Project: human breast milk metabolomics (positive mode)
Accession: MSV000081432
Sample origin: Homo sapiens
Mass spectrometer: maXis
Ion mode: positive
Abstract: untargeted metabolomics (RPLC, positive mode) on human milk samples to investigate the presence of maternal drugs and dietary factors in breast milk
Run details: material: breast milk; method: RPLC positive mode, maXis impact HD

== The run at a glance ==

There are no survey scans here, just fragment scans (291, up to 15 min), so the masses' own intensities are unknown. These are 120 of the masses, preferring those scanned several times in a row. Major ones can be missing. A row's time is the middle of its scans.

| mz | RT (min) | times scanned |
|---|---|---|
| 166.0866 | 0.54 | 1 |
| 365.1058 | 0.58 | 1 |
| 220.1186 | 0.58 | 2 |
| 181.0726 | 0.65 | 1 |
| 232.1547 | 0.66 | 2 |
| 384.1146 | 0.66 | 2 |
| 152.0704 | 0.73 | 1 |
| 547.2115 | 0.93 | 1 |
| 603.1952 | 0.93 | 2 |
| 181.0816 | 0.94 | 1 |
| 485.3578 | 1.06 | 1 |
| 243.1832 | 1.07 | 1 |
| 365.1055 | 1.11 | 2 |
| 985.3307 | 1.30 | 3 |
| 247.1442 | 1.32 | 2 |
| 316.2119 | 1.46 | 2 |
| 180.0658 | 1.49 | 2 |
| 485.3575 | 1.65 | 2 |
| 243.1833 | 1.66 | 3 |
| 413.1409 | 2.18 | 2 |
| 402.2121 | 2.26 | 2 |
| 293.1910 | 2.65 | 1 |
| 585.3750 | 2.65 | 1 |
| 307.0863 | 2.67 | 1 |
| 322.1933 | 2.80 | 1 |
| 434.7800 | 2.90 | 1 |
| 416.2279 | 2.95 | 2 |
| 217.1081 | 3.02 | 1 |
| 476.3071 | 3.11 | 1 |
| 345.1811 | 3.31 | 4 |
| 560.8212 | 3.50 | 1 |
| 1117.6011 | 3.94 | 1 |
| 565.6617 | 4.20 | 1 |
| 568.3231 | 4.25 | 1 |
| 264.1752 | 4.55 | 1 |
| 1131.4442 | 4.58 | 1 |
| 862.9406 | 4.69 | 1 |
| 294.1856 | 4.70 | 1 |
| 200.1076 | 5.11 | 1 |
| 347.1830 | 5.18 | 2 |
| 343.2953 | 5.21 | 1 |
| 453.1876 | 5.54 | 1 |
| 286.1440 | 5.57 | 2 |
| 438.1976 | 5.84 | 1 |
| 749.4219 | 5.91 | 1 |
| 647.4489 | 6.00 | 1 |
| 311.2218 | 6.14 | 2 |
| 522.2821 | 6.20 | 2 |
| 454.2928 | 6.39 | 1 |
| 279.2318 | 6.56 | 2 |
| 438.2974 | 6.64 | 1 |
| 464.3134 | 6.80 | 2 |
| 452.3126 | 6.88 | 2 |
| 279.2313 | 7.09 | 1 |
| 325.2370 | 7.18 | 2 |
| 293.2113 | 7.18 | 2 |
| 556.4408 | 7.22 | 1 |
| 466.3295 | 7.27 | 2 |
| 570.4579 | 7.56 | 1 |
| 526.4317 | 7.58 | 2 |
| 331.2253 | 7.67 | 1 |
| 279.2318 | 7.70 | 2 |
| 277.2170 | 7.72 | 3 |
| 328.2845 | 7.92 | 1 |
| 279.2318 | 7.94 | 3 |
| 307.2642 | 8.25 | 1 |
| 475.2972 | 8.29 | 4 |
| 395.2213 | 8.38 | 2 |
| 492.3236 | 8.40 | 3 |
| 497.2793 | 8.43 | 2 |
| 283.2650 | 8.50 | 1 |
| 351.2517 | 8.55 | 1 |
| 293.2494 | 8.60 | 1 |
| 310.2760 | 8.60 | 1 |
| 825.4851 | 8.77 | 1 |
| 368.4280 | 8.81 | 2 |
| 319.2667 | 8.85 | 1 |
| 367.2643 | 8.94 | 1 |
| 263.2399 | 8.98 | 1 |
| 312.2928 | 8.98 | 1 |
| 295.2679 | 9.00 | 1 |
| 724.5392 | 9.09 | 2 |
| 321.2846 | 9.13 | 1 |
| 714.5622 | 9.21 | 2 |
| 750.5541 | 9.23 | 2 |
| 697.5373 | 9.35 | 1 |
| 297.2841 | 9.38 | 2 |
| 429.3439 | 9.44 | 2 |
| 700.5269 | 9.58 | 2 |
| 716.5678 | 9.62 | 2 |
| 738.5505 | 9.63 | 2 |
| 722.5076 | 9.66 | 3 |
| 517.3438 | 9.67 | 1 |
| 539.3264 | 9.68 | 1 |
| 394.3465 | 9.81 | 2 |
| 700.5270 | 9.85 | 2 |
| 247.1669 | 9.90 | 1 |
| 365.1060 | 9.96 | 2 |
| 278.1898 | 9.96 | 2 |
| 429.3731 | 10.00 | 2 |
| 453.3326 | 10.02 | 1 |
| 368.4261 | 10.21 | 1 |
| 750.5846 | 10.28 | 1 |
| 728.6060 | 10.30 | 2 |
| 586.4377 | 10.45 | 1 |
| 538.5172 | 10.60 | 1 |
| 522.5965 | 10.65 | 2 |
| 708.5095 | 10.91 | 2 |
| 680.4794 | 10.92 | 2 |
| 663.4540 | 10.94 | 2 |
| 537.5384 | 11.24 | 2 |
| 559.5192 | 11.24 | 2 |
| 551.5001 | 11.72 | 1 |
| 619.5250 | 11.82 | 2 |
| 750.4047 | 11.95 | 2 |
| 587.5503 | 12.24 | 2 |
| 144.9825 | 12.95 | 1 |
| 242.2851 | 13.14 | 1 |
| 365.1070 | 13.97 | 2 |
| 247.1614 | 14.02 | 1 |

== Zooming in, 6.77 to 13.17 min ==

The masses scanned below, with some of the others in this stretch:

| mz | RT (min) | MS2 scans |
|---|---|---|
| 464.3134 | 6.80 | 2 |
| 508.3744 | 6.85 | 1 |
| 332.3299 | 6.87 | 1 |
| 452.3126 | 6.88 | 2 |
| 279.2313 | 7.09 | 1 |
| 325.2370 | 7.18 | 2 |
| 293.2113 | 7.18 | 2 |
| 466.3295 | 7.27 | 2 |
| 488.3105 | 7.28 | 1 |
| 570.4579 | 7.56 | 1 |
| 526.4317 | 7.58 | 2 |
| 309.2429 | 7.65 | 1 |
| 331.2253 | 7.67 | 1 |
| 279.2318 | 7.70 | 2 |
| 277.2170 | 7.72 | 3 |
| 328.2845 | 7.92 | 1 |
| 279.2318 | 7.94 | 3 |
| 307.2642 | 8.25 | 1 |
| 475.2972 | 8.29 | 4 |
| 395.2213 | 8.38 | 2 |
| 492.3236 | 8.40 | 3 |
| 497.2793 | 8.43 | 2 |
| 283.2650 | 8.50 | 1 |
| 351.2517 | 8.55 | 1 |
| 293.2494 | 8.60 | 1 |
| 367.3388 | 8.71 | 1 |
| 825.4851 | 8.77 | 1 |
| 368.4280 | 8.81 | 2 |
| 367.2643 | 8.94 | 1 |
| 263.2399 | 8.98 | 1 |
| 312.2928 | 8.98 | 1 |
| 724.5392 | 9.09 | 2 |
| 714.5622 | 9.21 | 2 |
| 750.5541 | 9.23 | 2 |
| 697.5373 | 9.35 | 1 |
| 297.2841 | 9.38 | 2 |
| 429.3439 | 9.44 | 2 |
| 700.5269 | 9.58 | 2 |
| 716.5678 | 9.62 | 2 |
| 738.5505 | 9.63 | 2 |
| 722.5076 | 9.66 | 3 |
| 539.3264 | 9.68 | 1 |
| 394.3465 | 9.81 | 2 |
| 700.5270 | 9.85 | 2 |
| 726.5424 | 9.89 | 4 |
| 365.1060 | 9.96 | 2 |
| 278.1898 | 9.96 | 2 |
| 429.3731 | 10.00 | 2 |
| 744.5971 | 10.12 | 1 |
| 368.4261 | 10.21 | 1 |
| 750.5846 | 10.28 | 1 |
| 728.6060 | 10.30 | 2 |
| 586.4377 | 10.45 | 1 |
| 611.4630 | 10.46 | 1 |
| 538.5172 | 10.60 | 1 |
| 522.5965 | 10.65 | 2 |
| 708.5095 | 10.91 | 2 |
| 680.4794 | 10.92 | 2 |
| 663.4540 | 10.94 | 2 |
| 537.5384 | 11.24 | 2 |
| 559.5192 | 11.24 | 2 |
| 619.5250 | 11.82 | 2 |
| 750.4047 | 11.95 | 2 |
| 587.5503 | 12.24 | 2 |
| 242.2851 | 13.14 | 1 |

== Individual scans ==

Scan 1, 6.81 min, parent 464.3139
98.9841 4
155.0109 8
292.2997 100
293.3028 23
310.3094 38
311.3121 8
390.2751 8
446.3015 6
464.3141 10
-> Ion C23H47NO6P+, likely [M+H]+ of C23H46NO6P; structure open. Confidence 0.99. Class: Glycerophospholipids.
Fragment ions:
  464.3141 C23H47NO6P+ precursor
  446.3015 C23H45NO5P+ loss of H2O
  390.2751 C20H41NO4P+ loss of C3H6O2
  310.3094 C20H40NO+ loss of C3H7O5P
  292.2997 C20H38N+ loss of C3H9O6P
  155.0109 C3H8O5P+
  98.9841 H4O4P+
Possible structures for C23H46NO6P [M+H]+ (probability):
  CCCCCC=CCC=CCCCCCCCCNCCOP(=O)(O)OCC(O)CO (in silico), p=0.14
  other, p=0.86

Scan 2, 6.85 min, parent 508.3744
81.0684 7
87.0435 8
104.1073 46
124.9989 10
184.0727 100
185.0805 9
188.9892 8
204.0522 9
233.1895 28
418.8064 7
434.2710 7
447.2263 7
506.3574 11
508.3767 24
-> Ion formula probably C26H55NO6P+. Confidence 0.80. Class: Glycerophospholipids.
Fragment ions:
  508.3767 C26H55NO6P+ precursor
  233.1895 C16H25O+
  184.0727 C5H15NO4P+
  124.9989 C2H6O4P+
  104.1073 C5H14NO+
  87.0435 C4H7O2+

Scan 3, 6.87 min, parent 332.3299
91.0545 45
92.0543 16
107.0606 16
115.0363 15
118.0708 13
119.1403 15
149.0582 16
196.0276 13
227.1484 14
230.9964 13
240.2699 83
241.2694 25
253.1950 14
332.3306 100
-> Tentatively Benzyl-dimethyl-tetradecylammonium, CCCCCCCCCCCCCC[N+](C)(C)Cc1ccccc1 or a related isomer (C23H42N, [M]+). Some main peaks are unassigned, so the spectrum may be mixed.

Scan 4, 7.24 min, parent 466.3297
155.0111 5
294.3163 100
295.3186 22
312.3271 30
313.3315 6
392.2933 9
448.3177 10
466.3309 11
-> Ion C23H49NO6P+, likely [M+H]+ of C23H48NO6P; structure open. Confidence 0.96. Class: Glycerophospholipids.
Fragment ions:
  466.3309 C23H49NO6P+ precursor
  448.3177 C23H47NO5P+ loss of H2O
  392.2933 C20H43NO4P+ loss of C3H6O2
  312.3271 C20H42NO+ loss of C3H7O5P
  294.3163 C20H40N+ loss of C3H9O6P
  155.0111 C3H8O5P+
Possible structures for C23H48NO6P [M+H]+ (probability):
  CCCCCCCCC=CCCCCCCCCNCCOP(=O)(O)OCC(O)CO (in silico), p=0.09
  other, p=0.91

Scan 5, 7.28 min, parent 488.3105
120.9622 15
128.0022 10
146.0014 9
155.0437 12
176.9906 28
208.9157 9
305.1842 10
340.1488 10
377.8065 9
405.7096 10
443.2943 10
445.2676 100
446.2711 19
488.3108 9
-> Elutes with scan 4, and together they fit one molecule, C23H48NO6P, as [M+H]+ there and [M+Na]+ here. A weak lead: LPE O-18:1, C23H48NO6P, [M+Na]+. Confidence 0.59.
Fragment ions:
  488.3108 C23H48NNaO6P+ precursor
  445.2676 C21H43NaO6P+ loss of C2H5N
  443.2943 C22H45NaO5P+ loss of CH3NO
  305.1842 C13H31NaO4P+ loss of C10H17NO2
  146.0014 C4H5NO3P+

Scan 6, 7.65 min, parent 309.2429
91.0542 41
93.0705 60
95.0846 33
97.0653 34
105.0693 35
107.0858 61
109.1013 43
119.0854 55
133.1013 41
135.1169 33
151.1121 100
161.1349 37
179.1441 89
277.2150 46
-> A weak lead: FA 18:3;O methyl ester, C19H32O3, [M+H]+. Confidence 0.69.
Fragment ions:
  277.2150 C18H29O2+ loss of CH4O
  179.1441 C12H19O+ loss of C7H14O2
  151.1121 C10H15O+ loss of C9H18O2
  135.1169 C10H15+ loss of C9H18O3
  133.1013 C10H13+ loss of C9H20O3
  119.0854 C9H11+ loss of C10H22O3
  109.1013 C8H13+
  107.0858 C8H11+
  105.0693 C8H9+
  97.0653 C6H9O+
  95.0846 C7H11+
  93.0705 C7H9+
  91.0542 C7H7+

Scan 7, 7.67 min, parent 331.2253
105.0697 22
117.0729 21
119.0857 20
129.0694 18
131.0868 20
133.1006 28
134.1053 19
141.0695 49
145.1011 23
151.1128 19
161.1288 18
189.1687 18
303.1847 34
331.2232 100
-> Appears at about the same time as scan 6, and the two masses fit one molecule, C19H32O3, as [M+H]+ there and [M+Na]+ here. That would make the ion C19H32NaO3+.
Fragment ions:
  331.2232 C19H32NaO3+ precursor
  151.1128 C10H15O+ loss of C9H17NaO2
  145.1011 C11H13+
  141.0695 C11H9+
  131.0868 C10H11+
  119.0857 C9H11+
  105.0697 C8H9+

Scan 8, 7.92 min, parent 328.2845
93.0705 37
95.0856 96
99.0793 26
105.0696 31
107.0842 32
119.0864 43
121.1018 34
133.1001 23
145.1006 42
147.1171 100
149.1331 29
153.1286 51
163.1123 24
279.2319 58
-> Ion C19H38NO3+, likely [M+NH4]+ of C19H34O3; structure open. Confidence 0.93.
Fragment ions:
  279.2319 C18H31O2+
  163.1123 C11H15O+
  153.1286 C10H17O+ loss of C9H21NO2
  149.1331 C11H17+
  147.1171 C11H15+
  145.1006 C11H13+
  133.1001 C10H13+
  121.1018 C9H13+
  119.0864 C9H11+
  107.0842 C8H11+
  105.0696 C8H9+
  99.0793 C6H11O+
  95.0856 C7H11+
  93.0705 C7H9+

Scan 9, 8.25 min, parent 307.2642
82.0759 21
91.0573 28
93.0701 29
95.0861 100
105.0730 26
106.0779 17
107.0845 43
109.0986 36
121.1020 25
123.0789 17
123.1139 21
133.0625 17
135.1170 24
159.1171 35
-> The ion is C20H35O2+. Some main peaks are unassigned, so the spectrum may be mixed.

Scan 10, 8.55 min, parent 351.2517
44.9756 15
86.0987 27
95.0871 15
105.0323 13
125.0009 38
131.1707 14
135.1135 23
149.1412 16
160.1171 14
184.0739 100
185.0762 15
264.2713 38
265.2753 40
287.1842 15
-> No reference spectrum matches. No formula scored well. Low-mass fragments fit 149.1412 C5H17N4O+, 95.0871 C7H11+.

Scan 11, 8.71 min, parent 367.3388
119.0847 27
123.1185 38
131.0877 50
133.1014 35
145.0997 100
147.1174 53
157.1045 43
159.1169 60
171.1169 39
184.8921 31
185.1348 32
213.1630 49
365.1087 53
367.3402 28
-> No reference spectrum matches. No formula scored well. Low-mass fragments fit 147.1174 C11H15+, 123.1185 C9H15+.

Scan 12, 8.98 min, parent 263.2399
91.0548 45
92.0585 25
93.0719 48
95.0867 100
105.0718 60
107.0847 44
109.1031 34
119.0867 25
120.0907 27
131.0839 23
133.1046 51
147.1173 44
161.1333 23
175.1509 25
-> The ion is C18H31O+. A better scan would help confirm this. Some main peaks are unassigned, so the spectrum may be mixed.

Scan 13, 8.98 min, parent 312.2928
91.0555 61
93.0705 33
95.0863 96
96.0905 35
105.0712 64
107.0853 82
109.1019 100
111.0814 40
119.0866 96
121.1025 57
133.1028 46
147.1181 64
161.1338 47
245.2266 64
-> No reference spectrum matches. Ranked ion formulas (unconfirmed): C19H38NO2+, score 0.35. Low-mass fragments fit 109.1019 C8H13+, 95.0863 C7H11+, 93.0705 C7H9+.

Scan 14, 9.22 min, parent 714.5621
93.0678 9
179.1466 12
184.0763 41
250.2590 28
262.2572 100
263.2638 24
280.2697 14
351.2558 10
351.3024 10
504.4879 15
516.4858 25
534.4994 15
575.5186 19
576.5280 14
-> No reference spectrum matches. No formula scored well. Mass differences fit C6H12O6 to 534.4994.

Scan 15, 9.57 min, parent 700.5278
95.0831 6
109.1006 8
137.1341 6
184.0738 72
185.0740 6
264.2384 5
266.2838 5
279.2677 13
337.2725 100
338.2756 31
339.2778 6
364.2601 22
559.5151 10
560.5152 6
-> The ion is C39H75NO7P+. Confidence 1.00. Class: Glycerophospholipids.
Fragment ions:
  560.5152 C33H71NO3P+ loss of C6H4O4
  559.5151 C37H67O3+ loss of C2H8NO4P
  364.2601 C18H39NO4P+
  337.2725 C21H37O3+
  279.2677 C19H35O+
  266.2838 C18H36N+
  184.0738 C5H15NO4P+
  137.1341 C10H17+
  109.1006 C8H13+

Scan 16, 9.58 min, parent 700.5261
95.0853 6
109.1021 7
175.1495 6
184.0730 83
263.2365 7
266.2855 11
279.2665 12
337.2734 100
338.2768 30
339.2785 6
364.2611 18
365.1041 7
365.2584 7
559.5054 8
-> The ion is C39H75NO7P+. Confidence 1.00. Class: Glycerophospholipids.
Fragment ions:
  337.2734 C21H37O3+
  279.2665 C19H35O+
  266.2855 C18H36N+
  263.2365 C18H31O+
  184.0730 C5H15NO4P+
  175.1495 C13H19+
  109.1021 C8H13+
  95.0853 C7H11+

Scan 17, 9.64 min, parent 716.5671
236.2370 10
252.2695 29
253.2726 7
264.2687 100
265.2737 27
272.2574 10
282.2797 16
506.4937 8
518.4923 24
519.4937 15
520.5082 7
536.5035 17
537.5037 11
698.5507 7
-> Ion C40H78NO9+, likely [M+H]+ of C40H77NO9; structure open. Confidence 0.98. Class: Sphingolipids.
Fragment ions:
  537.5037 C38H65O+
  536.5035 C34H66NO3+ loss of C6H12O6
  520.5082 C34H66NO2+ loss of C6H12O7
  519.4937 C38H63+
  518.4923 C34H64NO2+ loss of C6H14O7
  506.4937 C33H64NO2+
  282.2797 C18H36NO+
  272.2574 C16H34NO2+
  264.2687 C18H34N+
  252.2695 C17H34N+
  236.2370 C16H30N+

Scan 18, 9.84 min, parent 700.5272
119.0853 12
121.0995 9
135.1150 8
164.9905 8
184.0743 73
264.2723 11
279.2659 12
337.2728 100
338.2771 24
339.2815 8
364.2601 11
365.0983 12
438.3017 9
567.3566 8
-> The ion is C39H75NO7P+. Confidence 0.92. Class: Glycerophospholipids.
Fragment ions:
  438.3017 C21H45NO6P+
  364.2601 C18H39NO4P+
  337.2728 C21H37O3+
  119.0853 C9H11+

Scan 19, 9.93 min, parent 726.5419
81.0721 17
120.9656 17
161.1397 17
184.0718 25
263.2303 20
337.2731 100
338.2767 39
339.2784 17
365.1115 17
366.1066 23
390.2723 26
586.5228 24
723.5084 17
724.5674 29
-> Ion formula probably C41H77NO7P+. Confidence 0.75. Class: Glycerophospholipids.
Fragment ions:
  586.5228 C38H68NO3+ loss of C3H9O4P
  337.2731 C21H37O3+
  184.0718 C5H15NO4P+

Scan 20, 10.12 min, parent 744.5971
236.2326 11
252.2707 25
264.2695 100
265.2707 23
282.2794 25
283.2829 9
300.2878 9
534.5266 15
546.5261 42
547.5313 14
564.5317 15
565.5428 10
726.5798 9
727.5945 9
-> A weak lead: HexCer 36:1;O3, C42H81NO9, [M+H]+. Confidence 0.58.
Fragment ions:
  564.5317 C36H70NO3+ loss of C6H12O6
  546.5261 C36H68NO2+ loss of C6H14O7
  534.5266 C35H68NO2+
  300.2878 C18H38NO2+
  282.2794 C18H36NO+
  264.2695 C18H34N+
  252.2707 C17H34N+

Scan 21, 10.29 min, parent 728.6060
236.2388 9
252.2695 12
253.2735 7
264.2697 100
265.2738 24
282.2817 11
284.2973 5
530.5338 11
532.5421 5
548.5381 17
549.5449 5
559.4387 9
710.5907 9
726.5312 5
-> Lipid: HexCer 18:1;O2/18:0 (C42H81NO8, [M+H]+). Double-bond positions are not determined.
Fragment ions:
  710.5907 C42H80NO7+ loss of H2O
  549.5449 C40H69+
  548.5381 C36H70NO2+ loss of C6H12O6
  532.5421 C36H70NO+ loss of C6H12O7
  530.5338 C36H68NO+ loss of C6H14O7
  284.2973 C18H38NO+
  282.2817 C18H36NO+
  264.2697 C18H34N+
  252.2695 C17H34N+
  236.2388 C16H30N+

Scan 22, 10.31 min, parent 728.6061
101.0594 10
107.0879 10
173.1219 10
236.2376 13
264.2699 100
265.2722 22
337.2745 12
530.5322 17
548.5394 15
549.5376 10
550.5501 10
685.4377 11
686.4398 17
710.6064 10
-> The fragments point to hexosylceramide: HexCer 18:1;O2/18:0, C42H81NO8, [M+H]+. Double-bond positions are not determined.
Fragment ions:
  549.5376 C40H69+
  548.5394 C36H70NO2+ loss of C6H12O6
  530.5322 C36H68NO+ loss of C6H14O7
  337.2745 C21H37O3+
  264.2699 C18H34N+
  236.2376 C16H30N+
  101.0594 C5H9O2+

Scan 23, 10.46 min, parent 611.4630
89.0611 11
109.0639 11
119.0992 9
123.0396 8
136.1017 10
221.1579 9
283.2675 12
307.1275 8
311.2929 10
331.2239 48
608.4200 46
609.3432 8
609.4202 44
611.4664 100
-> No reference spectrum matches. No formula scored well. Low-mass fragments fit 89.0611 C4H9O2+.

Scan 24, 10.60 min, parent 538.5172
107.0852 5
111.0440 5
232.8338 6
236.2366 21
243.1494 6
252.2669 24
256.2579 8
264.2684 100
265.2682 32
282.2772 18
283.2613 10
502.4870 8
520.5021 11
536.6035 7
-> ceramide; Cer 18:1;O2/16:0; C34H67NO3; [M+H]+.
Fragment ions:
  283.2613 C18H35O2+
  282.2772 C18H36NO+
  264.2684 C18H34N+
  252.2669 C17H34N+
  236.2366 C16H30N+
  111.0440 C6H7O2+
  107.0852 C8H11+

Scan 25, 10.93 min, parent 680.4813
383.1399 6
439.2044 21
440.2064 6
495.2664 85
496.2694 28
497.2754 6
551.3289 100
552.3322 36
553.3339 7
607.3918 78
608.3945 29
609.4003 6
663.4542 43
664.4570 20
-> The ion is C42H67NO4P+. Confidence 0.94. Class: Organic phosphoric acids and derivatives.
Fragment ions:
  663.4542 C42H64O4P+ loss of NH3
  607.3918 C38H56O4P+ loss of C4H11N
  551.3289 C34H48O4P+ loss of C8H19N
  495.2664 C30H40O4P+ loss of C12H27N
  439.2044 C26H32O4P+
  383.1399 C22H24O4P+

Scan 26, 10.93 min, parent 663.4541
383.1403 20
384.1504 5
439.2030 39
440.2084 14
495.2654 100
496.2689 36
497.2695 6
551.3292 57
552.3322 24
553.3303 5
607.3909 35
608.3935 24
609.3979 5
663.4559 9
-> Putatively Tris(2,4-di-tert-butylphenyl)phosphate (C42H63O4P, [M+H]+): CC(C)(C)c1ccc(OP(=O)(Oc2ccc(C(C)(C)C)cc2C(C)(C)C)Oc2ccc(C(C)(C)C)cc2C(C)(C)C)c(C(C)(C)C)c1 Isomers are not excluded. Belongs to Organic acids and derivatives > Organic phosphoric acids and derivatives.
Fragment ions:
  663.4559 C42H64O4P+ precursor
  607.3909 C38H56O4P+ loss of C4H8
  551.3292 C34H48O4P+ loss of C8H16
  495.2654 C30H40O4P+ loss of C12H24
  439.2030 C26H32O4P+
  383.1403 C22H24O4P+

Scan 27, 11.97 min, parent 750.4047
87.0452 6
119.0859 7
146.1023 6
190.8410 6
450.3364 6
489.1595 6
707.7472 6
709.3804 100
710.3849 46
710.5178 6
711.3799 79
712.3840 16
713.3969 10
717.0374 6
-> Precursor ion composition C42H50F2N9O2+; no structure assigned.
Fragment ions:
  709.3804 C40H47F2N8O2+ loss of C2H3N
  87.0452 C4H7O2+

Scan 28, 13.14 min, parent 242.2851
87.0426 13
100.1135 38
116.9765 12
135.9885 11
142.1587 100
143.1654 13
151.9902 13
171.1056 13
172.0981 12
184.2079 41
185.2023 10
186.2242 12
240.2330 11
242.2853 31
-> The ion is C16H36N+. Confidence 0.99. Class: Organonitrogen compounds.
Fragment ions:
  242.2853 C16H36N+ precursor
  184.2079 C12H26N+ loss of C4H10
  142.1587 C9H20N+ loss of C7H16
  100.1135 C6H14N+ loss of C10H22

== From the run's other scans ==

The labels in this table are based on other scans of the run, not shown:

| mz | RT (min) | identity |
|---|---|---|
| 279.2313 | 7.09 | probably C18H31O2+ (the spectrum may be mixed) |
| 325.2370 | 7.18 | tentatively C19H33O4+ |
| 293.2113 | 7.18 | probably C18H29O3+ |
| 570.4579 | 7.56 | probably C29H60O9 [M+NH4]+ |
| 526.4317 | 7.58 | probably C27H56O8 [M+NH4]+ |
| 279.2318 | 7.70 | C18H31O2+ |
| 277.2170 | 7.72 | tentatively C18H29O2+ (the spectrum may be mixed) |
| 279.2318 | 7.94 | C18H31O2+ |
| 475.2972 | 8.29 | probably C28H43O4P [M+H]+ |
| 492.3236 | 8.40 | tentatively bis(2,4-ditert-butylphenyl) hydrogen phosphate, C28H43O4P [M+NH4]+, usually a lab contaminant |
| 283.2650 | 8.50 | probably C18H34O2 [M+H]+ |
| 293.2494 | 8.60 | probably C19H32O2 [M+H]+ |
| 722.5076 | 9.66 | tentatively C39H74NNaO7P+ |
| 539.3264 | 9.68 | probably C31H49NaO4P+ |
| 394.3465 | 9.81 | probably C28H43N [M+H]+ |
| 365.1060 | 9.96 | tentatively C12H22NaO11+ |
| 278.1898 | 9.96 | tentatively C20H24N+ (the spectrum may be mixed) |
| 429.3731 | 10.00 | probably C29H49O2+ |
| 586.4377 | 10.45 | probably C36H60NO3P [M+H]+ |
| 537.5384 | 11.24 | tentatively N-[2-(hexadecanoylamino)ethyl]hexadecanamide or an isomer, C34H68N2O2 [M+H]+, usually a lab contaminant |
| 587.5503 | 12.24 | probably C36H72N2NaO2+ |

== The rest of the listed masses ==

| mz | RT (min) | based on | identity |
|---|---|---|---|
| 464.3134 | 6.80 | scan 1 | probably C23H46NO6P [M+H]+ |
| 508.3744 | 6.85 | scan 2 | tentatively C26H55NO6P+ |
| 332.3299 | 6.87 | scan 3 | tentatively Benzyl-dimethyl-tetradecylammonium or an isomer, C23H42N [M]+ (the spectrum may be mixed), usually a lab contaminant |
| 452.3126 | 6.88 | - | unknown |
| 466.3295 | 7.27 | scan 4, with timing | probably [M+H]+ of the molecule that gives 488.3105 (tentatively LPE O-18:1) |
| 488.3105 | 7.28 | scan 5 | tentatively LPE O-18:1, C23H48NO6P [M+Na]+ |
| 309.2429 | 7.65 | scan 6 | tentatively FA 18:3;O methyl ester, C19H32O3 [M+H]+ |
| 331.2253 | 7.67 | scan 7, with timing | probably [M+Na]+ of the molecule that gives 309.2429 (tentatively FA 18:3;O methyl ester) |
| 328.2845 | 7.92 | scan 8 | probably C19H34O3 [M+NH4]+ |
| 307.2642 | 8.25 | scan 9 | probably C20H35O2+ (the spectrum may be mixed) |
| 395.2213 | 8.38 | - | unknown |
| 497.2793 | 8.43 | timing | probably [M+Na]+ of the molecule that gives 492.3236 (C28H43O4P), usually a lab contaminant |
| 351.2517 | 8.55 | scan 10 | unknown |
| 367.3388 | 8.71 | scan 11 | unknown |
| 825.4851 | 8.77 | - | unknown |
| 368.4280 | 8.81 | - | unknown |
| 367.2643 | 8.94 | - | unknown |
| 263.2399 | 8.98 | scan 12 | probably C18H31O+ (the spectrum may be mixed) |
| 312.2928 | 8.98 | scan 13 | unknown |
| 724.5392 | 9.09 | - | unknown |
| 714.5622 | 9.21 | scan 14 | unknown |
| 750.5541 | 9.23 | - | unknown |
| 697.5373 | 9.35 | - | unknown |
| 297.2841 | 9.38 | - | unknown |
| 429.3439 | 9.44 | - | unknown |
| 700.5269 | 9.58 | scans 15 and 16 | C39H75NO7P+ |
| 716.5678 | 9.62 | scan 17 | probably C40H77NO9 [M+H]+ |
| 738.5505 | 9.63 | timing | probably [M+Na]+ of the molecule that gives 716.5678 (C40H77NO9) |
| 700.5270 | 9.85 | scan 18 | C39H75NO7P+ |
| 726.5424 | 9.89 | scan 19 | tentatively C41H77NO7P+ |
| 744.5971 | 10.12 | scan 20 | tentatively HexCer 36:1;O3, C42H81NO9 [M+H]+ |
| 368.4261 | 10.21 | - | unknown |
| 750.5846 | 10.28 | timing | probably [M+Na]+ of the molecule that gives 728.6060 (HexCer 18:1;O2/18:0) |
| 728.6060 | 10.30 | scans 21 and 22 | HexCer 18:1;O2/18:0, C42H81NO8 [M+H]+ |
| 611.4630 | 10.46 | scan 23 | unknown |
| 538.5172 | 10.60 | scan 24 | Cer 18:1;O2/16:0, C34H67NO3 [M+H]+ |
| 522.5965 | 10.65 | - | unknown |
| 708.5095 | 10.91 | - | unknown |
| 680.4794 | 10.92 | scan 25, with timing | probably [M+NH4]+ of the molecule that gives 663.4540 (putatively Tris(2,4-di-tert-butylphenyl)phosphate), usually a lab contaminant |
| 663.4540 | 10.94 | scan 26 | putatively Tris(2,4-di-tert-butylphenyl)phosphate, C42H63O4P [M+H]+, usually a lab contaminant |
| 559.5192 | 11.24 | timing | probably [M+Na]+ of the molecule that gives 537.5384 (tentatively N-[2-(hexadecanoylamino)ethyl]hexadecanamide or an isomer), usually a lab contaminant |
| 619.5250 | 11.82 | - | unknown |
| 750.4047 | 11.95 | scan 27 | C42H50F2N9O2+ |
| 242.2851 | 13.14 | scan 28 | C16H36N+ |

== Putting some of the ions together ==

- At 7.28 min, 2 masses probably come from one molecule, tentatively LPE O-18:1 (C23H48NO6P): 488.3105 [M+Na]+ and 466.3295 [M+H]+.
- At 7.65 min, 2 masses probably come from one molecule, tentatively FA 18:3;O methyl ester (C19H32O3): 309.2429 [M+H]+ and 331.2253 [M+Na]+.
- At 8.40 min, 2 masses probably come from one molecule, tentatively bis(2,4-ditert-butylphenyl) hydrogen phosphate (C28H43O4P), usually a lab contaminant: 492.3236 [M+NH4]+ and 497.2793 [M+Na]+.
- At 9.62 min, 2 masses probably come from one molecule, C40H77NO9: 716.5678 [M+H]+ and 738.5505 [M+Na]+.
- At 10.30 min, 2 masses probably come from one molecule, HexCer 18:1;O2/18:0 (C42H81NO8): 728.6060 [M+H]+ and 750.5846 [M+Na]+.
- At 10.94 min, 2 masses probably come from one molecule, putatively Tris(2,4-di-tert-butylphenyl)phosphate (C42H63O4P), usually a lab contaminant: 663.4540 [M+H]+ and 680.4794 [M+NH4]+.
- At 11.24 min, 2 masses probably come from one molecule, tentatively N-[2-(hexadecanoylamino)ethyl]hexadecanamide or an isomer (C34H68N2O2), usually a lab contaminant: 537.5384 [M+H]+ and 559.5192 [M+Na]+.